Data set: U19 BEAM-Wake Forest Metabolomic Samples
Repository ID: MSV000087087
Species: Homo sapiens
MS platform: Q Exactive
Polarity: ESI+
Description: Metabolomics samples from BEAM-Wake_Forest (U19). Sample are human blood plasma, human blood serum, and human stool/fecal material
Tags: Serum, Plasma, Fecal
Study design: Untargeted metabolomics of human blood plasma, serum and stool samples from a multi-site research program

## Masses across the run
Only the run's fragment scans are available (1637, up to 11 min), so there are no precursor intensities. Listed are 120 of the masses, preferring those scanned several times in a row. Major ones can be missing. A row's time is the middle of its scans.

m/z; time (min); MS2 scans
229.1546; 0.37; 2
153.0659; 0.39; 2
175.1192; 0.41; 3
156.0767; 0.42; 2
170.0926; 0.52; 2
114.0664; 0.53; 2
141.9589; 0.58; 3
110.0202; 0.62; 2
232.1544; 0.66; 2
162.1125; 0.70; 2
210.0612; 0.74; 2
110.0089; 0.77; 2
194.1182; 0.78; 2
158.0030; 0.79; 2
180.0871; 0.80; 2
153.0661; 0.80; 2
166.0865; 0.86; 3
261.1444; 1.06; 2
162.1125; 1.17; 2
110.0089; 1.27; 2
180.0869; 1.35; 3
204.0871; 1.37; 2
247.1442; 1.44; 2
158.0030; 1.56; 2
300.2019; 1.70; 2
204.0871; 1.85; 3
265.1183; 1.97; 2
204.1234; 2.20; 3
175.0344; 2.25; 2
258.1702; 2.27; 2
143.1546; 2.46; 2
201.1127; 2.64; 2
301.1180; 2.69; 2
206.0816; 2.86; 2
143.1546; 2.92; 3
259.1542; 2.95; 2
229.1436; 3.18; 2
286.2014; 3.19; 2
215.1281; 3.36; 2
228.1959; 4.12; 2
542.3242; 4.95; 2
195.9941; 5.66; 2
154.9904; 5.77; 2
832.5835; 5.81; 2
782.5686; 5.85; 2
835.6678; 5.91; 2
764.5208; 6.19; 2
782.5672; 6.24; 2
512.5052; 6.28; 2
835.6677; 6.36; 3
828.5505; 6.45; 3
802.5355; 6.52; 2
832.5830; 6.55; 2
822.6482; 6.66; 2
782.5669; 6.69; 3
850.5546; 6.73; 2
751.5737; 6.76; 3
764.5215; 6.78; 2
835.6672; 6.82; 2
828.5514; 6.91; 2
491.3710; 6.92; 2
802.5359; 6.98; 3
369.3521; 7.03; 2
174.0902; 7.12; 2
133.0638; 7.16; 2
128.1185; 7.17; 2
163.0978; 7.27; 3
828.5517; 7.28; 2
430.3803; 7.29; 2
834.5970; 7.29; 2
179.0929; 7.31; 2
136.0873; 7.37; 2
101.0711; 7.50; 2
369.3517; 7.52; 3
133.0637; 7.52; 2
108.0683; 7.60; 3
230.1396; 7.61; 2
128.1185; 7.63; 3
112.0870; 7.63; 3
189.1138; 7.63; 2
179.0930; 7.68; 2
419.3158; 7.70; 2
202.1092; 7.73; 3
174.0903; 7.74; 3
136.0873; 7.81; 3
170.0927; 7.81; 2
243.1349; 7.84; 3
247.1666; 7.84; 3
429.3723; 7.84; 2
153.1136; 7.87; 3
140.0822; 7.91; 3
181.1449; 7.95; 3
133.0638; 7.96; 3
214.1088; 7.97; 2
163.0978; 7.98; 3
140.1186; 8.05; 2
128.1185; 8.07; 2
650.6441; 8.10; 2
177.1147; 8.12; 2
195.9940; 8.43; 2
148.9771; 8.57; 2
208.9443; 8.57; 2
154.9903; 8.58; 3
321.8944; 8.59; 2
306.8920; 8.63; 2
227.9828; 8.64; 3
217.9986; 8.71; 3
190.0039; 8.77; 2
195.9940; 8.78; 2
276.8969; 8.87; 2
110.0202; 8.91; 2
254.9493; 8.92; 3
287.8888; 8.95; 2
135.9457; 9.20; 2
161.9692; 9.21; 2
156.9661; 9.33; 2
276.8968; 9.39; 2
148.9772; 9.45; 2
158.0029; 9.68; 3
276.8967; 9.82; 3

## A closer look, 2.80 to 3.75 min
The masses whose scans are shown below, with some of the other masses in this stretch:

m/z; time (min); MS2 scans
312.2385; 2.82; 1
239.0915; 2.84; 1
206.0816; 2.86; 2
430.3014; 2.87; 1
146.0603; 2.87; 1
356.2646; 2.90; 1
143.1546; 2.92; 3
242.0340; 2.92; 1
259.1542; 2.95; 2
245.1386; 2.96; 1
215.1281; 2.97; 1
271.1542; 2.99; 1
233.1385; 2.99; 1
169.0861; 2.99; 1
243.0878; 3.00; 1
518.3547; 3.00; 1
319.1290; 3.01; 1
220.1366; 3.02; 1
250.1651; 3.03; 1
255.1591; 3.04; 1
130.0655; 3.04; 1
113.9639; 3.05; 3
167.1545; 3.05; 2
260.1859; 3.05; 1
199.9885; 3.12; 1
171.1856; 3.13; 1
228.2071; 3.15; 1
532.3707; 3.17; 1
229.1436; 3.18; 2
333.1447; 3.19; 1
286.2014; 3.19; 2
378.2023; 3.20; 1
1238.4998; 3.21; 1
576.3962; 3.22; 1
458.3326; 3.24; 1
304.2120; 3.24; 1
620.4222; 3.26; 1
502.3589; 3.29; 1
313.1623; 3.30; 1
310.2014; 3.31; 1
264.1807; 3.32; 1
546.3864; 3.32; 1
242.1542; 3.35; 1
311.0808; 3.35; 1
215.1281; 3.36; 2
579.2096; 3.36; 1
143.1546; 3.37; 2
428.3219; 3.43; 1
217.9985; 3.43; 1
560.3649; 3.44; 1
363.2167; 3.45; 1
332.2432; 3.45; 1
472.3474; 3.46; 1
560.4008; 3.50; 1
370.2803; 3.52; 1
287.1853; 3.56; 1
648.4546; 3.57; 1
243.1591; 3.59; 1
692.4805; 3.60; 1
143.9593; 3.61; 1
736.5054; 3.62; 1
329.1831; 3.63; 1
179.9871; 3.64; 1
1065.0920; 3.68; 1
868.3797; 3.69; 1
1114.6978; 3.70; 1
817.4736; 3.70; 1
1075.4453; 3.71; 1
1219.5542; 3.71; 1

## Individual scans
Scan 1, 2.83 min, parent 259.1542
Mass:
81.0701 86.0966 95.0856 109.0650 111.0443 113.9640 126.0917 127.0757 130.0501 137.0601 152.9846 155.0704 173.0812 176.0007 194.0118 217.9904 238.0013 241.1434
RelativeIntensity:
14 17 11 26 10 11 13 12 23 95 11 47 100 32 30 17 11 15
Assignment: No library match. No formula scored well. Losses from the precursor: H2O to 241.1434. By mass alone: 173.0812 C8H13O4+, 155.0704 C8H11O3+, 127.0757 C7H11O2+, 126.0917 C7H12NO+, 111.0443 C6H7O2+, 109.0650 C7H9O+, 95.0856 C7H11+, 86.0966 C5H12N+, 81.0701 C6H9+. Often a marker: 86.0966 (leucine or isoleucine immonium); isomers are possible.

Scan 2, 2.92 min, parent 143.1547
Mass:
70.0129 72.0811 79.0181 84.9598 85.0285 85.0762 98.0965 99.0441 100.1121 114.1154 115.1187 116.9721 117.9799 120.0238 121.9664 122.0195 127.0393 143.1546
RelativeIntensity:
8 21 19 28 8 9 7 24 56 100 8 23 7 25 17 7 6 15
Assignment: Ion C8H19N2+, likely [M+H]+ of C8H18N2; structure open.
Peaks: 72.0811 = C4H10N+; 85.0762 = C4H9N2+; 98.0965 = C6H12N+; 100.1121 = C6H14N+; 143.1546 = C8H19N2+ (precursor)

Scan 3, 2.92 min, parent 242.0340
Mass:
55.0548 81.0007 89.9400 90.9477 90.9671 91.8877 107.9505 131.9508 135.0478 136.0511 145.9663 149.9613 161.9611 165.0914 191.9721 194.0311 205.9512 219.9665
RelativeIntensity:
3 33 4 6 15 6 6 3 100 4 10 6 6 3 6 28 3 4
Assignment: [M+H]+ of C7H15NO2S3; best candidate, uncertain: methyl N-(4-methylsulfonylbutyl)carbamodithioate, CSC(=S)NCCCCS(C)(=O)=O. This scan alone may not settle the call.
Peaks: 81.0007 = CH5O2S+; 90.9671 = C2H3S2+; 135.0478 = C5H11O2S+; 194.0311 = C6H12NO2S2+
Possible structures for C7H15NO2S3 [M+H]+ (probability): methyl N-(4-methylsulfonylbutyl)carbamodithioate, CSC(=S)NCCCCS(C)(=O)=O (67%); none of these (33%)

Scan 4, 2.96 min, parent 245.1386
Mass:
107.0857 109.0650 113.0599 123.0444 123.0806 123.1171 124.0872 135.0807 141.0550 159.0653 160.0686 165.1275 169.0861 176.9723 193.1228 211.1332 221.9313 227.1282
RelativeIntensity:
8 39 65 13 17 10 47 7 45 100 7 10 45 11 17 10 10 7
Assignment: Ion formula probably C12H21O5+.
Peaks: 107.0857 = C8H11+; 109.0650 = C7H9O+; 113.0599 = C6H9O2+; 123.0444 = C7H7O2+; 123.0806 = C8H11O+; 123.1171 = C9H15+; 135.0807 = C9H11O+; 141.0550 = C7H9O3+; 159.0653 = C7H11O4+; 165.1275 = C11H17O+; 169.0861 = C9H13O3+; 227.1282 = C12H19O4+

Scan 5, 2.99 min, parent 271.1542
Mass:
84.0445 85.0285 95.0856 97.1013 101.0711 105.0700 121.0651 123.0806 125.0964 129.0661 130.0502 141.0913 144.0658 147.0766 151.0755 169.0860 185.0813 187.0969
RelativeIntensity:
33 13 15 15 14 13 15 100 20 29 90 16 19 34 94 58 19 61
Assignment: Ion C14H23O5+, likely [M+H]+ of C14H22O5; structure open. This scan alone may not settle the call.
Peaks: 85.0285 = C4H5O2+; 95.0856 = C7H11+; 97.1013 = C7H13+; 105.0700 = C8H9+; 121.0651 = C8H9O+; 123.0806 = C8H11O+; 125.0964 = C8H13O+; 141.0913 = C8H13O2+; 151.0755 = C9H11O2+; 169.0860 = C9H13O3+; 185.0813 = C9H13O4+; 187.0969 = C9H15O4+

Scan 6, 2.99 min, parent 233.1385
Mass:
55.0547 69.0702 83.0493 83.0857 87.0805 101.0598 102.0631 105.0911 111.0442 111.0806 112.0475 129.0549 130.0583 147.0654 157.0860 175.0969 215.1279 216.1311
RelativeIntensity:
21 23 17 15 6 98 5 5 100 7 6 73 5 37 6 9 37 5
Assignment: [M+H]+ of C11H20O5; best candidate, uncertain: neopentyl glycol adipate, CC(C)(CO)COC(=O)CCCCC(=O)O. Class: Hydroxy acids and derivatives.
Peaks: 55.0547 = C4H7+; 69.0702 = C5H9+; 83.0493 = C5H7O+; 83.0857 = C6H11+; 87.0805 = C5H11O+; 101.0598 = C5H9O2+; 105.0911 = C5H13O2+; 111.0442 = C6H7O2+; 111.0806 = C7H11O+; 129.0549 = C6H9O3+; 147.0654 = C6H11O4+; 157.0860 = C8H13O3+; 175.0969 = C8H15O4+; 215.1279 = C11H19O4+
Possible structures for C11H20O5 [M+H]+ (probability): neopentyl glycol adipate, CC(C)(CO)COC(=O)CCCCC(=O)O (50%); 6-(3-hydroxypentoxy)-6-oxohexanoic acid, CCC(O)CCOC(=O)CCCCC(=O)O (4%); none of these (46%)

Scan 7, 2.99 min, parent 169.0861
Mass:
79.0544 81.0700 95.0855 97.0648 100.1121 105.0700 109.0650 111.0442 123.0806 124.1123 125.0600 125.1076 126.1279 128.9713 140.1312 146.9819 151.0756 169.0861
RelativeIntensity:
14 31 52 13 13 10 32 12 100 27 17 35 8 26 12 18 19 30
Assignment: Ion C9H13O3+, likely [M+H]+ of C9H12O3; structure open.
Peaks: 79.0544 = C6H7+; 81.0700 = C6H9+; 95.0855 = C7H11+; 97.0648 = C6H9O+; 105.0700 = C8H9+; 109.0650 = C7H9O+; 111.0442 = C6H7O2+; 123.0806 = C8H11O+; 125.0600 = C7H9O2+; 151.0756 = C9H11O2+; 169.0861 = C9H13O3+ (precursor)

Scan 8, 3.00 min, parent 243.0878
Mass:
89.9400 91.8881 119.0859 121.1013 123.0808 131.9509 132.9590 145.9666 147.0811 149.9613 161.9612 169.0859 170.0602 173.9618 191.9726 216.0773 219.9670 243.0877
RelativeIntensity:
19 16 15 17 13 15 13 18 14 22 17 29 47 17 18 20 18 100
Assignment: Ion formula probably C12H11N4O2+. This scan alone may not settle the call. Some main peaks are unassigned, so the spectrum may be mixed.

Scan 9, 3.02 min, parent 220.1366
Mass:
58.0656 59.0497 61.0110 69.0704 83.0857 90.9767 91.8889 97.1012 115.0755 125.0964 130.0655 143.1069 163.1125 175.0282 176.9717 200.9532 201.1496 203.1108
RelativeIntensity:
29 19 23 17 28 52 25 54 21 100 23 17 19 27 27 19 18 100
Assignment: Ion formula probably C10H22NO2S+.
Peaks: 58.0656 = C3H8N+; 59.0497 = C3H7O+; 61.0110 = C2H5S+; 69.0704 = C5H9+; 83.0857 = C6H11+; 97.1012 = C7H13+; 115.0755 = C6H11O2+; 125.0964 = C8H13O+; 143.1069 = C8H15O2+; 203.1108 = C10H19O2S+

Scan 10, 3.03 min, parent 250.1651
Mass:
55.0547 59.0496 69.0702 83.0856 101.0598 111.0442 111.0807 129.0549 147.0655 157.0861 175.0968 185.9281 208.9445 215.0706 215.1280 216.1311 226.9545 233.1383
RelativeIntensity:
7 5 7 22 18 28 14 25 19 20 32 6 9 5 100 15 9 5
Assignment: Comes out with scan 6, and together they fit one molecule, C11H20O5, as [M+H]+ there and [M+NH4]+ here. [M+NH4]+ of C11H20O5; best candidate, uncertain: neopentyl glycol adipate, CC(C)(CO)COC(=O)CCCCC(=O)O. Class: Hydroxy acids and derivatives.
Peaks: 55.0547 = C4H7+; 59.0496 = C3H7O+; 69.0702 = C5H9+; 83.0856 = C6H11+; 101.0598 = C5H9O2+; 111.0442 = C6H7O2+; 111.0807 = C7H11O+; 129.0549 = C6H9O3+; 147.0655 = C6H11O4+; 157.0861 = C8H13O3+; 175.0968 = C8H15O4+; 215.1280 = C11H19O4+; 233.1383 = C11H21O5+
Possible structures for C11H20O5 [M+NH4]+ (probability): neopentyl glycol adipate, CC(C)(CO)COC(=O)CCCCC(=O)O (61%); 6-(2-hydroxypentoxy)-6-oxohexanoic acid, CCCC(O)COC(=O)CCCCC(=O)O (4%); 6-(3-hydroxypentoxy)-6-oxohexanoic acid, CCC(O)CCOC(=O)CCCCC(=O)O (4%); 6-(5-hydroxypentoxy)-6-oxohexanoic acid, O=C(O)CCCCC(=O)OCCCCCO (3%); none of these (28%)

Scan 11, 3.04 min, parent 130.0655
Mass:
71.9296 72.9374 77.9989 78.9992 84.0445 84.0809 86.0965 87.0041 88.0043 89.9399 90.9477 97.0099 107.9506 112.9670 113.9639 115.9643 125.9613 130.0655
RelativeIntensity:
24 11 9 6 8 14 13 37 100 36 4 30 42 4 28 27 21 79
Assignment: Composition C9H8N+; not identified further. Possibly formed in the source. Some main peaks are unassigned, so the spectrum may be mixed.

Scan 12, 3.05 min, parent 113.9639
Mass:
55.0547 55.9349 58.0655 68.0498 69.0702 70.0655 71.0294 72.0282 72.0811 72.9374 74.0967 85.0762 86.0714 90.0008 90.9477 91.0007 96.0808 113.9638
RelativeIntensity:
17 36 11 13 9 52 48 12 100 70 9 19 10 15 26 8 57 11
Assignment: Probably not a sample metabolite as such: iron adduct ion, FeC2H4NO+. This scan alone may not settle the call.

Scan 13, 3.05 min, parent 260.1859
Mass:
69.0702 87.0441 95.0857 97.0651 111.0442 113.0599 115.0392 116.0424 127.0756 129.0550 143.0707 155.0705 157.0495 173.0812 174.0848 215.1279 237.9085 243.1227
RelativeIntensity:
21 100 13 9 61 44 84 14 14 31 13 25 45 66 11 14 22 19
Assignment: Ion C13H26NO4+, likely [M+NH4]+ of C13H22O4; structure open.
Peaks: 69.0702 = C5H9+; 87.0441 = C4H7O2+; 95.0857 = C7H11+; 97.0651 = C6H9O+; 111.0442 = C6H7O2+; 113.0599 = C6H9O2+; 115.0392 = C5H7O3+; 127.0756 = C7H11O2+; 129.0550 = C6H9O3+; 143.0707 = C7H11O3+; 173.0812 = C8H13O4+; 215.1279 = C11H19O4+

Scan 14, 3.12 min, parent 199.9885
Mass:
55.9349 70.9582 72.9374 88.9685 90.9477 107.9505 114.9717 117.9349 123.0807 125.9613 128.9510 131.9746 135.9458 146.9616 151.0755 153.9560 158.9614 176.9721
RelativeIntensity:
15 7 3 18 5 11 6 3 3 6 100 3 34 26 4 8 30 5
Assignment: Reads as inorganic or metal-containing ion.

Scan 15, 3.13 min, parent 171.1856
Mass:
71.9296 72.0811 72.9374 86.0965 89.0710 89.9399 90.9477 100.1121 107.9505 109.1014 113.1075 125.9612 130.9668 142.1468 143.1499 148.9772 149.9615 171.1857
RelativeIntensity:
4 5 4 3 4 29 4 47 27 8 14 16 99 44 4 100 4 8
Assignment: Composition C10H23N2+; not identified further. This scan alone may not settle the call. Some main peaks are unassigned, so the spectrum may be mixed.

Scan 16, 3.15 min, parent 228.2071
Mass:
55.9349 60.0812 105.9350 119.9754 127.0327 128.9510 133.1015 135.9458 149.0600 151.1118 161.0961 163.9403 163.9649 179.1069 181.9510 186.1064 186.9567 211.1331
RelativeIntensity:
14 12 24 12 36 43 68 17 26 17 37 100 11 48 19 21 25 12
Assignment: Ion formula probably C12H26N3O+. This scan alone may not settle the call. Some main peaks are unassigned, so the spectrum may be mixed.

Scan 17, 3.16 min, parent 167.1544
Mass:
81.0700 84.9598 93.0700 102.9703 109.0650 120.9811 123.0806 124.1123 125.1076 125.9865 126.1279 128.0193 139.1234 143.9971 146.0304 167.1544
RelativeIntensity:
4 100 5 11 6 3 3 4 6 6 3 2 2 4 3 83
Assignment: Ion formula probably C10H19N2+. This spectrum alone may not be enough to confirm it. Some main peaks are unassigned, so the spectrum may be mixed.

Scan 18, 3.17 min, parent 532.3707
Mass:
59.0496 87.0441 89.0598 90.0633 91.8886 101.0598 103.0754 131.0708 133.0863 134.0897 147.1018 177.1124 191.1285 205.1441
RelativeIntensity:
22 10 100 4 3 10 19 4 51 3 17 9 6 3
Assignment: Ion C24H54NO11+, likely [M+NH4]+ of C24H50O11; structure open. Class: Organooxygen compounds.
Peaks: 59.0496 = C3H7O+; 87.0441 = C4H7O2+; 89.0598 = C4H9O2+; 101.0598 = C5H9O2+; 103.0754 = C5H11O2+; 131.0708 = C6H11O3+; 133.0863 = C6H13O3+; 147.1018 = C7H15O3+; 177.1124 = C8H17O4+; 191.1285 = C9H19O4+
Possible structures for C24H50O11 [M+NH4]+ (probability): COCCOCCOCCOCCOCCOCCOCCOCCOCCOCCOC(C)C (17%); none of these (83%)

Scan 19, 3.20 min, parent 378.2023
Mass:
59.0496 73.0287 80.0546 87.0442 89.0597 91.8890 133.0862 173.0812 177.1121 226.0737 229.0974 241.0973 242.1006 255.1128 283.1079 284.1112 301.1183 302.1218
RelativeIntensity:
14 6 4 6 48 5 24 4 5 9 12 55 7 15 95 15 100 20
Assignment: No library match. Tentative formulas, best first: C19H28N3O5+ 0.13. By mass alone: 133.0862 C6H13O3+, 89.0597 C4H9O2+, 87.0442 C4H7O2+, 73.0287 C3H5O2+, 59.0496 C3H7O+. Often a marker: 133.0862 (polyethylene glycol unit), 89.0597 (polyethylene glycol unit); isomers are possible.

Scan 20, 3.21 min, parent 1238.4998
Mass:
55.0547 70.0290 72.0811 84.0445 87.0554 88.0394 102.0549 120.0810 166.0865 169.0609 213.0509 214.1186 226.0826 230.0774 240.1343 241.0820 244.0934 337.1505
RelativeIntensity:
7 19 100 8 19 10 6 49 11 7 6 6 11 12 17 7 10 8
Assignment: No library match. No formula scored well. By mass alone: 169.0609 C7H9N2O3+, 166.0865 C9H12NO2+, 120.0810 C8H10N+, 102.0549 C4H8NO2+, 88.0394 C3H6NO2+, 87.0554 C3H7N2O+, 84.0445 C4H6NO+, 72.0811 C4H10N+, 70.0290 C3H4NO+, 55.0547 C4H7+. Often a marker: 120.0810 (phenylalanine immonium); isomers are possible.

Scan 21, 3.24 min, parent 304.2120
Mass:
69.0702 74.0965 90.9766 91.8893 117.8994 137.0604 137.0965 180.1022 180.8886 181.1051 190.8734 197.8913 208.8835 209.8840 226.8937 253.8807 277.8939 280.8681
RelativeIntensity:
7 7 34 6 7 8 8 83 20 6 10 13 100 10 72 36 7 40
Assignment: Ion formula probably C15H30NO5+. Another ion of the same compound would help confirm this. Some main peaks are unassigned, so the spectrum may be mixed.

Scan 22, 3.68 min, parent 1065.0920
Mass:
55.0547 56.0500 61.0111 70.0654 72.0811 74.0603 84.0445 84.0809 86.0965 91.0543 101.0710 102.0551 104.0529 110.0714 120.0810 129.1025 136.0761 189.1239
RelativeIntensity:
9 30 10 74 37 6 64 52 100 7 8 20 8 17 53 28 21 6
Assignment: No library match. No formula scored well. By mass alone: 136.0761 C8H10NO+, 129.1025 C6H13N2O+, 120.0810 C8H10N+, 110.0714 C5H8N3+, 102.0551 C4H8NO2+, 101.0710 C4H9N2O+, 91.0543 C7H7+, 86.0965 C5H12N+, 84.0809 C5H10N+, 84.0445 C4H6NO+, 74.0603 C3H8NO+, 72.0811 C4H10N+, 70.0654 C4H8N+, 56.0500 C3H6N+, 55.0547 C4H7+. Often a marker: 136.0761 (tyrosine immonium), 120.0810 (phenylalanine immonium), 110.0714 (histidine immonium); isomers are possible.

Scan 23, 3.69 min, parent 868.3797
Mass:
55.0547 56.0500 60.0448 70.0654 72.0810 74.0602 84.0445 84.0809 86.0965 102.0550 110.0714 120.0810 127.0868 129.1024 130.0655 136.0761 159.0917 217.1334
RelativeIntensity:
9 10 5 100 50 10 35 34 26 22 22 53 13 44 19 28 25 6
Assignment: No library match. No formula scored well. By mass alone: 159.0917 C10H11N2+, 136.0761 C8H10NO+, 130.0655 C9H8N+, 129.1024 C6H13N2O+, 127.0868 C6H11N2O+, 120.0810 C8H10N+, 110.0714 C5H8N3+, 102.0550 C4H8NO2+, 86.0965 C5H12N+, 84.0809 C5H10N+, 84.0445 C4H6NO+, 74.0602 C3H8NO+, 72.0810 C4H10N+, 70.0654 C4H8N+, 60.0448 C2H6NO+, 56.0500 C3H6N+, 55.0547 C4H7+. Often a marker: 159.0917 (tryptophan immonium), 136.0761 (tyrosine immonium), 130.0655 (indole methylene); isomers are possible.

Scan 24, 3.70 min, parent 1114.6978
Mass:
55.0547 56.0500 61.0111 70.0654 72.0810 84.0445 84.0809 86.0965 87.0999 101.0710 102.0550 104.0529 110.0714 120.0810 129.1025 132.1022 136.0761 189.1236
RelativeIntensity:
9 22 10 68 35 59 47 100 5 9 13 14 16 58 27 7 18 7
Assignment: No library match. No formula scored well. By mass alone: 136.0761 C8H10NO+, 132.1022 C6H14NO2+, 129.1025 C6H13N2O+, 120.0810 C8H10N+, 110.0714 C5H8N3+, 102.0550 C4H8NO2+, 101.0710 C4H9N2O+, 86.0965 C5H12N+, 84.0809 C5H10N+, 84.0445 C4H6NO+, 72.0810 C4H10N+, 70.0654 C4H8N+, 56.0500 C3H6N+, 55.0547 C4H7+. Often a marker: 136.0761 (tyrosine immonium), 120.0810 (phenylalanine immonium), 110.0714 (histidine immonium); isomers are possible.

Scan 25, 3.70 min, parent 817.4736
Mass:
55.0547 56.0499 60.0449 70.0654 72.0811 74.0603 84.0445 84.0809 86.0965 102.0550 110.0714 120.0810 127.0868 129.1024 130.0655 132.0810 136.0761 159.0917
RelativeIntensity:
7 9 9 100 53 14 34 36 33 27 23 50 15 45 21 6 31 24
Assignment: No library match. No formula scored well. By mass alone: 159.0917 C10H11N2+, 136.0761 C8H10NO+, 132.0810 C9H10N+, 130.0655 C9H8N+, 129.1024 C6H13N2O+, 127.0868 C6H11N2O+, 120.0810 C8H10N+, 110.0714 C5H8N3+, 102.0550 C4H8NO2+, 86.0965 C5H12N+, 84.0809 C5H10N+, 84.0445 C4H6NO+, 74.0603 C3H8NO+, 72.0811 C4H10N+, 70.0654 C4H8N+, 60.0449 C2H6NO+, 56.0499 C3H6N+, 55.0547 C4H7+. Often a marker: 159.0917 (tryptophan immonium), 136.0761 (tyrosine immonium), 130.0655 (indole methylene); isomers are possible.

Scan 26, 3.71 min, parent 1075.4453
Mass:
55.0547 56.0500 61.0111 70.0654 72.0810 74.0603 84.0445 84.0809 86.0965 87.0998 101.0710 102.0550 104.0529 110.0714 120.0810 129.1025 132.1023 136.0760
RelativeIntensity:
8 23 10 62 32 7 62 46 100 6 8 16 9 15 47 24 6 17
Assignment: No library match. No formula scored well. By mass alone: 136.0760 C8H10NO+, 132.1023 C6H14NO2+, 129.1025 C6H13N2O+, 120.0810 C8H10N+, 110.0714 C5H8N3+, 102.0550 C4H8NO2+, 101.0710 C4H9N2O+, 86.0965 C5H12N+, 84.0809 C5H10N+, 84.0445 C4H6NO+, 74.0603 C3H8NO+, 72.0810 C4H10N+, 70.0654 C4H8N+, 56.0500 C3H6N+, 55.0547 C4H7+. Often a marker: 136.0760 (tyrosine immonium), 120.0810 (phenylalanine immonium), 110.0714 (histidine immonium); isomers are possible.

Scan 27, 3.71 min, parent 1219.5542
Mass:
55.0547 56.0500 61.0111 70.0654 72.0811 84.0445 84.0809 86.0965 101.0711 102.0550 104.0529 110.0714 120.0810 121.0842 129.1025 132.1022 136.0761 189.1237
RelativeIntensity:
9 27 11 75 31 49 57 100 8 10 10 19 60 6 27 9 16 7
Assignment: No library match. No formula scored well. By mass alone: 136.0761 C8H10NO+, 132.1022 C6H14NO2+, 129.1025 C6H13N2O+, 120.0810 C8H10N+, 110.0714 C5H8N3+, 102.0550 C4H8NO2+, 101.0711 C4H9N2O+, 86.0965 C5H12N+, 84.0809 C5H10N+, 84.0445 C4H6NO+, 72.0811 C4H10N+, 70.0654 C4H8N+, 56.0500 C3H6N+, 55.0547 C4H7+. Often a marker: 136.0761 (tyrosine immonium), 120.0810 (phenylalanine immonium), 110.0714 (histidine immonium); isomers are possible.

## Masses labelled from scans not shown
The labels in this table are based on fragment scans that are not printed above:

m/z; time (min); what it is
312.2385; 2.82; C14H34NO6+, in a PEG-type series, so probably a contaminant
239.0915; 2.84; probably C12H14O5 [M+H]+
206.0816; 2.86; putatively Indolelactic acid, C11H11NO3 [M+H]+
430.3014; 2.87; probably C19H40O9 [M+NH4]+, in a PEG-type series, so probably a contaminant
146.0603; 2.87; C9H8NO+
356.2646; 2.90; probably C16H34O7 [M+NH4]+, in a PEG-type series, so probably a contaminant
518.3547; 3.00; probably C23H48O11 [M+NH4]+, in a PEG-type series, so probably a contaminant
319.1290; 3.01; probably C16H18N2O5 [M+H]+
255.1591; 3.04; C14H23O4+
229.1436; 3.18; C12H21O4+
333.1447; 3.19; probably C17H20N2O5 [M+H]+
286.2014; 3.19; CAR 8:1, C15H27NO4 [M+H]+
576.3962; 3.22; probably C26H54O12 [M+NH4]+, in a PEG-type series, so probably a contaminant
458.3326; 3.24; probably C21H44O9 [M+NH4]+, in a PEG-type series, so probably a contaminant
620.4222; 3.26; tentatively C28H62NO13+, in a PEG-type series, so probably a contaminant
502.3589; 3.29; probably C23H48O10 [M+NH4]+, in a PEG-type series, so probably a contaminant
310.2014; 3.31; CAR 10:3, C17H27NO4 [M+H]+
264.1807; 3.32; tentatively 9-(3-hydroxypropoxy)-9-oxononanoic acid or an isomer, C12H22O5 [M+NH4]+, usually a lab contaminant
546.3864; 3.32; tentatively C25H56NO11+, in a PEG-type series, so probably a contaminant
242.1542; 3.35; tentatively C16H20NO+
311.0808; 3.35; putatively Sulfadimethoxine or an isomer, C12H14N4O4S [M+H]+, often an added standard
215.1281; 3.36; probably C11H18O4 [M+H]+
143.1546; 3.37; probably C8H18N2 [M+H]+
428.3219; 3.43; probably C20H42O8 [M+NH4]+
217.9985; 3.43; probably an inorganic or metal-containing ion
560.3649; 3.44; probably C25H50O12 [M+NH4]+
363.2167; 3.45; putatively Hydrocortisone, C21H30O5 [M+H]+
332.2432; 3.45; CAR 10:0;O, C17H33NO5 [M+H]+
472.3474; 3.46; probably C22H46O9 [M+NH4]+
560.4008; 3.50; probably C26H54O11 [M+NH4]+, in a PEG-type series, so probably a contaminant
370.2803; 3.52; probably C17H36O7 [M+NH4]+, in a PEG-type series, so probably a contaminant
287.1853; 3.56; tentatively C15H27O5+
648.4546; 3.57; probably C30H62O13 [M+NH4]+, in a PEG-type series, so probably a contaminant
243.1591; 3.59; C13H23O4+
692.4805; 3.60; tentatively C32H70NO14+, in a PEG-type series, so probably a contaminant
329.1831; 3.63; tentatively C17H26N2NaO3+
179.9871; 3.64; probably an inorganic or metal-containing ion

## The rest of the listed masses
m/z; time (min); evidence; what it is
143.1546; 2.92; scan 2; probably C8H18N2 [M+H]+
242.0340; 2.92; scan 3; tentatively methyl N-(4-methylsulfonylbutyl)carbamodithioate, C7H15NO2S3 [M+H]+
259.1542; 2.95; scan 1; unknown
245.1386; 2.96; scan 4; tentatively C12H21O5+
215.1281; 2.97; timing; probably [M+H-H2O]+ of the molecule that gives 233.1385 (tentatively neopentyl glycol adipate), usually a lab contaminant
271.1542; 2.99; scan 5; probably C14H22O5 [M+H]+
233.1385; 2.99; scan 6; tentatively neopentyl glycol adipate, C11H20O5 [M+H]+, usually a lab contaminant
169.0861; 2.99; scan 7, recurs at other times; probably C9H12O3 [M+H]+ (perhaps background, or a peak's tail)
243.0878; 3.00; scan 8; tentatively C12H11N4O2+ (the spectrum may be mixed)
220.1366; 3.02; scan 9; tentatively C10H22NO2S+
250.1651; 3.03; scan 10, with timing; probably [M+NH4]+ of the molecule that gives 233.1385 (tentatively neopentyl glycol adipate), usually a lab contaminant
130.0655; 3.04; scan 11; probably C9H8N+ (the spectrum may be mixed)
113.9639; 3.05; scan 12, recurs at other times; probably an iron adduct ion (perhaps background, or a peak's tail)
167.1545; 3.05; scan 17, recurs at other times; tentatively C10H19N2+ (the spectrum may be mixed) (perhaps background, or a peak's tail)
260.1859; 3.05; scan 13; probably C13H22O4 [M+NH4]+
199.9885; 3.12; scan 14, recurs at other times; probably an inorganic or metal-containing ion (perhaps background, or a peak's tail)
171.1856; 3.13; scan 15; probably C10H23N2+ (the spectrum may be mixed)
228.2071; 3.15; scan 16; tentatively C12H26N3O+ (the spectrum may be mixed)
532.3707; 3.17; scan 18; probably C24H50O11 [M+NH4]+, in a PEG-type series, so probably a contaminant
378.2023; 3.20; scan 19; unknown
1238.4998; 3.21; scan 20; unknown
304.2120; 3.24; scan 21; tentatively C15H30NO5+ (the spectrum may be mixed)
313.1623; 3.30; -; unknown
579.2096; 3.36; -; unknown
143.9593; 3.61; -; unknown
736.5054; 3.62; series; likely a PEG-type polymer or detergent, in a series 44.026 Da apart in neutral mass
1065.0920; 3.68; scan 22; unknown
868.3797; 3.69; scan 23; unknown
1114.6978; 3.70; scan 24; unknown
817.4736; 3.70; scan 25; unknown
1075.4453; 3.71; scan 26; unknown
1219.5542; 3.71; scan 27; unknown

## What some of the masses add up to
- At 2.99 min, 3 masses probably come from one molecule, tentatively neopentyl glycol adipate (C11H20O5), usually a lab contaminant: 233.1385 [M+H]+, 250.1651 [M+NH4]+ and 215.1281 [M+H-H2O]+.